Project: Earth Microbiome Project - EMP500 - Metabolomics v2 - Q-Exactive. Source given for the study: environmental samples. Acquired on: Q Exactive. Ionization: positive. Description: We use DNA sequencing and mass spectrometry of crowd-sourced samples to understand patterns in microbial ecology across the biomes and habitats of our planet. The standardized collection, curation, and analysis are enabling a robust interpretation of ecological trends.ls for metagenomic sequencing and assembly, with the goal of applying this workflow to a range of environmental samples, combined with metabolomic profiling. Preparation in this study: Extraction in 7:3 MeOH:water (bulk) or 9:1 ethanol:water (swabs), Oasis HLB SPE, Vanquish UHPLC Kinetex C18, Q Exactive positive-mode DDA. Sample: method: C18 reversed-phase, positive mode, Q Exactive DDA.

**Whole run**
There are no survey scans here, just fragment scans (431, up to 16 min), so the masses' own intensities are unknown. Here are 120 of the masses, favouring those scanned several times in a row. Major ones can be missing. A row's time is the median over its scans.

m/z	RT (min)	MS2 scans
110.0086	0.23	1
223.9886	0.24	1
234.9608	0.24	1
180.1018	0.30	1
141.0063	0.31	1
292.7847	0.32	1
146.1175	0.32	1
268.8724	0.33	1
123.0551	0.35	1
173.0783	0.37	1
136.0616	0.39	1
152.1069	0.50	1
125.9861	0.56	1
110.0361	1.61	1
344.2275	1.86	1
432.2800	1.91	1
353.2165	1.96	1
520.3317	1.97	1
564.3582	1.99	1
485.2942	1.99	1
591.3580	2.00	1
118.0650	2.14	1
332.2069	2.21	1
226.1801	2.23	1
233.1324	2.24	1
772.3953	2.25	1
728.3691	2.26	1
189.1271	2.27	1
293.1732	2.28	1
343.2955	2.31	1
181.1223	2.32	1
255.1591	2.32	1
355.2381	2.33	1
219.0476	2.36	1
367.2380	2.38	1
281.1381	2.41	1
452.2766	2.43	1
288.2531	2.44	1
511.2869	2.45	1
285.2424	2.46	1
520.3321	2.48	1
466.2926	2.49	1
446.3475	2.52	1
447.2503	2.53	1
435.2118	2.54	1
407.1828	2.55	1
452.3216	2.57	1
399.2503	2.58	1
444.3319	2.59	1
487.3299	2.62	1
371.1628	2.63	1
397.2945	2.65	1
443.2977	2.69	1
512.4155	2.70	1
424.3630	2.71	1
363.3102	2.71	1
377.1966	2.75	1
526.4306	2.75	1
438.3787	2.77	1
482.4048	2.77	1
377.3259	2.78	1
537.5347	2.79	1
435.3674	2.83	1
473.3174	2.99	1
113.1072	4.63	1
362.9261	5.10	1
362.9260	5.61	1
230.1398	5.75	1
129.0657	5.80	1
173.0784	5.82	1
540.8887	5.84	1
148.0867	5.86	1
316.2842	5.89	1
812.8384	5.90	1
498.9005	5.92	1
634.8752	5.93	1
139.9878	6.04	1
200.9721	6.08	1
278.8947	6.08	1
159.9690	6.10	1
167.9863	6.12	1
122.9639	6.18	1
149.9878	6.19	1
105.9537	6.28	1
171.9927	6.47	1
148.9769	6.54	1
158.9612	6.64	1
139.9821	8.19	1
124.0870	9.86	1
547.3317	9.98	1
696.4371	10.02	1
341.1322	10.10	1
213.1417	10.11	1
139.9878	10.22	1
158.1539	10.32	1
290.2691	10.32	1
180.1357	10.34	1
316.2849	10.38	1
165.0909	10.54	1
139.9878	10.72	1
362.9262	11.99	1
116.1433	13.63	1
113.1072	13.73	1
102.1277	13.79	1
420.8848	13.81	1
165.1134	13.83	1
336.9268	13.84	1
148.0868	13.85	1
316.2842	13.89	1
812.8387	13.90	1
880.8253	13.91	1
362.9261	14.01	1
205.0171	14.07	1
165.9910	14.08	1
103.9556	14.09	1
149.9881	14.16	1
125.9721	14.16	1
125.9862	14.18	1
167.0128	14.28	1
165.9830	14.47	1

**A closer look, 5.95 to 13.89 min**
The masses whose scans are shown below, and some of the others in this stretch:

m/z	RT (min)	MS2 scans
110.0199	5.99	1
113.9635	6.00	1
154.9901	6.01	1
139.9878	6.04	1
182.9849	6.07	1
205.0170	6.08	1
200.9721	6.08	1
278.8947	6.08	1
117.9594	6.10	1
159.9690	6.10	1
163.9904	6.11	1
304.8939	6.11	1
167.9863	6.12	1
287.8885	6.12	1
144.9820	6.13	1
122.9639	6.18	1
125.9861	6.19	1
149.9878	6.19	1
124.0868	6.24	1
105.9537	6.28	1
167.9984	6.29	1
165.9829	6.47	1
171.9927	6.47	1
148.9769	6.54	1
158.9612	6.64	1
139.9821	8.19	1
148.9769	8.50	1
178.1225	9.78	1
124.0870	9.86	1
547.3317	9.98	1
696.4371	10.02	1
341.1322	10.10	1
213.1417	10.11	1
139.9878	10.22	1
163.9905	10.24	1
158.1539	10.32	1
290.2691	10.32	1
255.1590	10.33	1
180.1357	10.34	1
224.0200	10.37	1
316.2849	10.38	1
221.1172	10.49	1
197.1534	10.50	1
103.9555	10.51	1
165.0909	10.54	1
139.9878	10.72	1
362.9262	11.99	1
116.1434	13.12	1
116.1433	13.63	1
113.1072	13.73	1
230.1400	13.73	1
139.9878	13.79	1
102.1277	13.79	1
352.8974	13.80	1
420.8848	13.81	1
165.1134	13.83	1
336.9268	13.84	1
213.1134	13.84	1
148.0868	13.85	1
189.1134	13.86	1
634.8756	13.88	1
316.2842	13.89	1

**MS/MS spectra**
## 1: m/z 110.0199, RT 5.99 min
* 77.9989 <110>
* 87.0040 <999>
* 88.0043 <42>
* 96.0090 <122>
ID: Likely inorganic or metal-containing ion.

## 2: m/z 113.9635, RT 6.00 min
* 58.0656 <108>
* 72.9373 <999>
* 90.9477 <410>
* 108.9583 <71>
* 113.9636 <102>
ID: Probably not a sample metabolite as such: iron adduct ion, FeC2H4NO+.

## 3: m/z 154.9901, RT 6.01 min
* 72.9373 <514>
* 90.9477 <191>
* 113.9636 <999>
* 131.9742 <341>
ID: Likely inorganic or metal-containing ion.

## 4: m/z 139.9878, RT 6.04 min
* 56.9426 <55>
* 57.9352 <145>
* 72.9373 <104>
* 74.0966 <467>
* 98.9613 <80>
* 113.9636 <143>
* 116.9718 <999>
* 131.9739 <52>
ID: Likely inorganic or metal-containing ion.

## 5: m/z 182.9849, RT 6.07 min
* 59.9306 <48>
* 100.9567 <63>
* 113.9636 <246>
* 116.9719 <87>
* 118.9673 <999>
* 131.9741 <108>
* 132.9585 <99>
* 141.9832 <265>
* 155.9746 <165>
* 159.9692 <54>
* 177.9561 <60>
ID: Likely inorganic or metal-containing ion.

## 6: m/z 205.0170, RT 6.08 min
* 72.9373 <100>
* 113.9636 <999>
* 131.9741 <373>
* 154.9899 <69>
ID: Likely inorganic or metal-containing ion.

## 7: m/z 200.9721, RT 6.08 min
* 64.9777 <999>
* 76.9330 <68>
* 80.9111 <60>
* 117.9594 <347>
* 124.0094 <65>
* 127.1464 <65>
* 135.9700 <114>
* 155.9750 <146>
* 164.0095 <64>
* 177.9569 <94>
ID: Likely inorganic or metal-containing ion.

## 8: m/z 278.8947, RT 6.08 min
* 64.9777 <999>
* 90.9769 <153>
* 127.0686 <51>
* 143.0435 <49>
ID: Likely inorganic or metal-containing ion.

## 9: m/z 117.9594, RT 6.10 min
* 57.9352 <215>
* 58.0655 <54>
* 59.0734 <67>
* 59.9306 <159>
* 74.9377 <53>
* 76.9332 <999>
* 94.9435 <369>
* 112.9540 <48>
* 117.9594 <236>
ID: Likely inorganic or metal-containing ion.

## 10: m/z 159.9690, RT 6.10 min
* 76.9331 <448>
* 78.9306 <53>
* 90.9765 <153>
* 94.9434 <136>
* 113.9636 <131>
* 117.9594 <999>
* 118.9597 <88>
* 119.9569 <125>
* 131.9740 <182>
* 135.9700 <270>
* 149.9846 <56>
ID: Likely inorganic or metal-containing ion.

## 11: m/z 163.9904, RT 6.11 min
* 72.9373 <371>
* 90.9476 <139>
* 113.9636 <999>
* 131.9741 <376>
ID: Likely inorganic or metal-containing ion.

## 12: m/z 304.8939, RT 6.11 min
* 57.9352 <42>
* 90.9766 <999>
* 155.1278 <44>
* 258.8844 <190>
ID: Likely inorganic or metal-containing ion.

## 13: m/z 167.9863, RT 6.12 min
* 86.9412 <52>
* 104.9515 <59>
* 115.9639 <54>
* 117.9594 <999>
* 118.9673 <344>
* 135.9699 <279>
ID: Likely inorganic or metal-containing ion.

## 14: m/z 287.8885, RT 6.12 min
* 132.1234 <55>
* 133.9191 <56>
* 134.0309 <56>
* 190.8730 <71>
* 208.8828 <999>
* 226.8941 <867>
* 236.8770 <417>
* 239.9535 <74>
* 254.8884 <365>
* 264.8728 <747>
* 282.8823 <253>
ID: Likely inorganic or metal-containing ion.

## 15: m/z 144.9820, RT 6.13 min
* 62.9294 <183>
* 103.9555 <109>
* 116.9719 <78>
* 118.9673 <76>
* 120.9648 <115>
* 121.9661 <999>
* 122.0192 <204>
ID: Likely inorganic or metal-containing ion.

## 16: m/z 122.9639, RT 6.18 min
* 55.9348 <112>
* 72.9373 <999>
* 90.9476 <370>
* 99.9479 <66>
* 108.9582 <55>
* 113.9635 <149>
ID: Likely inorganic or metal-containing ion.

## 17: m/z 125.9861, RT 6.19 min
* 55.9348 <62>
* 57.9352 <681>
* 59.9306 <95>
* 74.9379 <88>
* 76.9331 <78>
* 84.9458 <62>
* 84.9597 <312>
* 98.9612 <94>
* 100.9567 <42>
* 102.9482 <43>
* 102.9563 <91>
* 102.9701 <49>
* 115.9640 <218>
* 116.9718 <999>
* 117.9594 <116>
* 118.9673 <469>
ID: Likely inorganic or metal-containing ion.

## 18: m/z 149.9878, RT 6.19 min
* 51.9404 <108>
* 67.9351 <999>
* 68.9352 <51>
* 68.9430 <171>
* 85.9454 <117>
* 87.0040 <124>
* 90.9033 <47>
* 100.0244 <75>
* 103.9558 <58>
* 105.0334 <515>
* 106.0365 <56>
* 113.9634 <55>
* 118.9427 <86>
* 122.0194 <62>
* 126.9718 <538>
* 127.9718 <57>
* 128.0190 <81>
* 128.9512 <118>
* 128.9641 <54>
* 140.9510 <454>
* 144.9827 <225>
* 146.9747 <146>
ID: Likely inorganic or metal-containing ion.

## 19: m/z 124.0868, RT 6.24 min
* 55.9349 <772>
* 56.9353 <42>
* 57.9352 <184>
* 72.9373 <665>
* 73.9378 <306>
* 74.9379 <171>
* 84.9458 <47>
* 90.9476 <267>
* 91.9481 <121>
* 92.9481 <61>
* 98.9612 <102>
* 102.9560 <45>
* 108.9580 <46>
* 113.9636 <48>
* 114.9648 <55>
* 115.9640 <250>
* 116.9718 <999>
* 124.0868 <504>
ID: Likely inorganic or metal-containing ion.

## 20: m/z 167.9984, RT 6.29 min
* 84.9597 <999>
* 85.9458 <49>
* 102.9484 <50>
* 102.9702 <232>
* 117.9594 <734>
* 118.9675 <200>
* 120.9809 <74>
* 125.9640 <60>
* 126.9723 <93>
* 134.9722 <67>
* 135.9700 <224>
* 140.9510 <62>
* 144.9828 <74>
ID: Likely inorganic or metal-containing ion.

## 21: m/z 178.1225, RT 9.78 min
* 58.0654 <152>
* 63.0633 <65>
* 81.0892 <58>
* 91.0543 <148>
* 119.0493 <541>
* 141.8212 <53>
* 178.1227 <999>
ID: Composition C11H16NO+; not identified further.
Structure candidates for C11H16NO [M]+, most likely first:
0.17 (3-formylphenyl)methyl-trimethylazanium, C[N+](C)(C)Cc1cccc(C=O)c1
0.17 (2-formylphenyl)methyl-trimethylazanium, C[N+](C)(C)Cc1ccccc1C=O
0.16 trimethyl(phenacyl)azanium, C[N+](C)(C)CC(=O)c1ccccc1
0.04 (4-formylphenyl)methyl-trimethylazanium, C[N+](C)(C)Cc1ccc(C=O)cc1
0.46 not listed
Fragment ions:
58.0654 C3H8N+
91.0543 C7H7+ loss of C4H9NO
119.0493 C8H7O+ loss of C3H9N
178.1227 C11H16NO+ precursor

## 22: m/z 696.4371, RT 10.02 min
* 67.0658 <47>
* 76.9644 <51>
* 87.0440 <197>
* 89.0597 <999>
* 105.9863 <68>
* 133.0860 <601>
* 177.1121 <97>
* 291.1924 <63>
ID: HO-PEG15-OH, OCCOCCOCCOCCOCCOCCOCCOCCOCCOCCOCCOCCOCCOCCOCCO or a close isomer (C30H62O16, [M+NH4]+). Class: Organooxygen compounds.
Structure candidates for C30H62O16 [M+NH4]+, most likely first:
0.44 HO-PEG15-OH, OCCOCCOCCOCCOCCOCCOCCOCCOCCOCCOCCOCCOCCOCCOCCO
0.56 not listed
Fragment ions:
87.0440 C4H7O2+
89.0597 C4H9O2+
133.0860 C6H13O3+
177.1121 C8H17O4+

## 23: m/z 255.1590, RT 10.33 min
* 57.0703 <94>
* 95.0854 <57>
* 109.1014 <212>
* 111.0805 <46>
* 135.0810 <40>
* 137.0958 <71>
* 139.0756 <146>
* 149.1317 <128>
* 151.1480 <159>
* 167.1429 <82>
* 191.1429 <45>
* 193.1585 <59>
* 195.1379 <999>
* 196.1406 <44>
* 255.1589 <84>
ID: Likely formula C14H22O4 ([M+H]+, ion C14H23O4+).
Fragment ions:
57.0703 C4H9+
95.0854 C7H11+
109.1014 C8H13+
111.0805 C7H11O+
135.0810 C9H11O+
137.0958 C9H13O+
139.0756 C8H11O2+
149.1317 C11H17+
151.1480 C11H19+
167.1429 C11H19O+ loss of C3H4O3
191.1429 C13H19O+ loss of CH2O2 + H2O
193.1585 C13H21O+ loss of CH2O3
195.1379 C12H19O2+ loss of C2H4O2
255.1589 C14H23O4+ precursor

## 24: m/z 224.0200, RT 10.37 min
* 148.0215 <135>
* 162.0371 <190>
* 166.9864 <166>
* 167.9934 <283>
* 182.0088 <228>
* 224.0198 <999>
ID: Likely formula C10H9NOS2 ([M+H]+, ion C10H10NOS2+). Class: Benzothiazoles.
Structure candidates for C10H9NOS2 [M+H]+, most likely first:
0.61 1-(1,3-benzothiazol-2-ylsulfanyl)propan-2-one, CC(=O)CSc1nc2ccccc2s1
0.39 not listed
Fragment ions:
148.0215 C8H6NS+ loss of C2H4OS
162.0371 C9H8NS+ loss of CH2OS
166.9864 C7H5NS2+•
167.9934 C7H6NS2+ loss of C3H4O
182.0088 C8H8NS2+ loss of C2H2O
224.0198 C10H10NOS2+ precursor

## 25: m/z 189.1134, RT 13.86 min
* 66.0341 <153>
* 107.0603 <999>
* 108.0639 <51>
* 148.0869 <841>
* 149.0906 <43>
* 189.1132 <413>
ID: Composition C10H13N4+; not identified further.
Fragment ions:
66.0341 C4H4N+
107.0603 C6H7N2+ loss of C4H6N2
148.0869 C8H10N3+ loss of C2H3N
189.1132 C10H13N4+ precursor

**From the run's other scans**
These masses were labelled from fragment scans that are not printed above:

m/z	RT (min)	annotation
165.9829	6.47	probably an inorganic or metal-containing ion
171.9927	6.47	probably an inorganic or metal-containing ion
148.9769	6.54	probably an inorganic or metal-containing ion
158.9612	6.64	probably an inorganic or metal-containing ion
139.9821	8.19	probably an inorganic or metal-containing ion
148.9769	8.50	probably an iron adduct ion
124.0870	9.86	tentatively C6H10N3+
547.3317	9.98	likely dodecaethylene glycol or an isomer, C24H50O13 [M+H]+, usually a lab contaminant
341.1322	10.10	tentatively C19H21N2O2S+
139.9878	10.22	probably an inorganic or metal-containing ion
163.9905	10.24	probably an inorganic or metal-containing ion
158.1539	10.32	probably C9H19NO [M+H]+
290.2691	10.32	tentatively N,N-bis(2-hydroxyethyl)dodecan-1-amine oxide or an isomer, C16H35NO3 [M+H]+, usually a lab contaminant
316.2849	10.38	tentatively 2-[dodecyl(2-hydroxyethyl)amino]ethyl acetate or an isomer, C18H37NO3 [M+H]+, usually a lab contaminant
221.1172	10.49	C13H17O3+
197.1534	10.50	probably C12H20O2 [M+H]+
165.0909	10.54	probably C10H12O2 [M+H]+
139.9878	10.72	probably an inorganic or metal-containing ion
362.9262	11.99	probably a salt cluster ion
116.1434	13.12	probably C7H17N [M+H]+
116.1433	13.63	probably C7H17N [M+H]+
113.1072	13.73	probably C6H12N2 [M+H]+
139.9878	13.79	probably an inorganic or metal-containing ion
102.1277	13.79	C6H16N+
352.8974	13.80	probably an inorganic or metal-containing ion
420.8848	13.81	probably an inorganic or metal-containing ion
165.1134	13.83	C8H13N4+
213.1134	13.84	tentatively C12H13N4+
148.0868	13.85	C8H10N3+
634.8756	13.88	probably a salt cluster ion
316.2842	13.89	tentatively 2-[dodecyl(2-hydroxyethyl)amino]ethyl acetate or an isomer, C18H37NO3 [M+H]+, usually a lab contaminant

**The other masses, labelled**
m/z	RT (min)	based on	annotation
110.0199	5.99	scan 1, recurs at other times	probably an inorganic or metal-containing ion (perhaps background, or a peak's tail)
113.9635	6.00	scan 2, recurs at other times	probably an iron adduct ion (perhaps background, or a peak's tail)
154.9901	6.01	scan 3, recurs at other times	probably an inorganic or metal-containing ion (perhaps background, or a peak's tail)
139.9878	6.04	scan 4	probably an inorganic or metal-containing ion
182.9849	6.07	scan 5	probably an inorganic or metal-containing ion
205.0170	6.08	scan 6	probably an inorganic or metal-containing ion
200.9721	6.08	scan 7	probably an inorganic or metal-containing ion
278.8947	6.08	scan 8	probably an inorganic or metal-containing ion
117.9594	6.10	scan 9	probably an inorganic or metal-containing ion
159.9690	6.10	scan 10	probably an inorganic or metal-containing ion
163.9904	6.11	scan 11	probably an inorganic or metal-containing ion
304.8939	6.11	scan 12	probably an inorganic or metal-containing ion
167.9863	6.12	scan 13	probably an inorganic or metal-containing ion
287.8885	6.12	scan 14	probably an inorganic or metal-containing ion
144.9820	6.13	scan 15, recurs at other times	probably an inorganic or metal-containing ion (perhaps background, or a peak's tail)
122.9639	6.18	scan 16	probably an inorganic or metal-containing ion
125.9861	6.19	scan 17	probably an inorganic or metal-containing ion
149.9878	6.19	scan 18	probably an inorganic or metal-containing ion
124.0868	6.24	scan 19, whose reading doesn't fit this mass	not assigned
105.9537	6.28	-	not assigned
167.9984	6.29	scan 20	probably an inorganic or metal-containing ion
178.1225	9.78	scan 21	C11H16NO+
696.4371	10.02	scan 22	HO-PEG15-OH or an isomer, C30H62O16 [M+NH4]+, usually a lab contaminant
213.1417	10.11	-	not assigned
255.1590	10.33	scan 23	probably C14H22O4 [M+H]+
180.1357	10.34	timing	probably [M+Na]+ of the molecule that gives 158.1539 (C9H19NO)
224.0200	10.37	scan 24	probably C10H9NOS2 [M+H]+
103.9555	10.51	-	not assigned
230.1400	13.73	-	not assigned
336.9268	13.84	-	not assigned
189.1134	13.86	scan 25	C10H13N4+

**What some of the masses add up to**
- At 10.32 min, 2 masses probably come from one molecule, C9H19NO: 158.1539 [M+H]+ and 180.1357 [M+Na]+.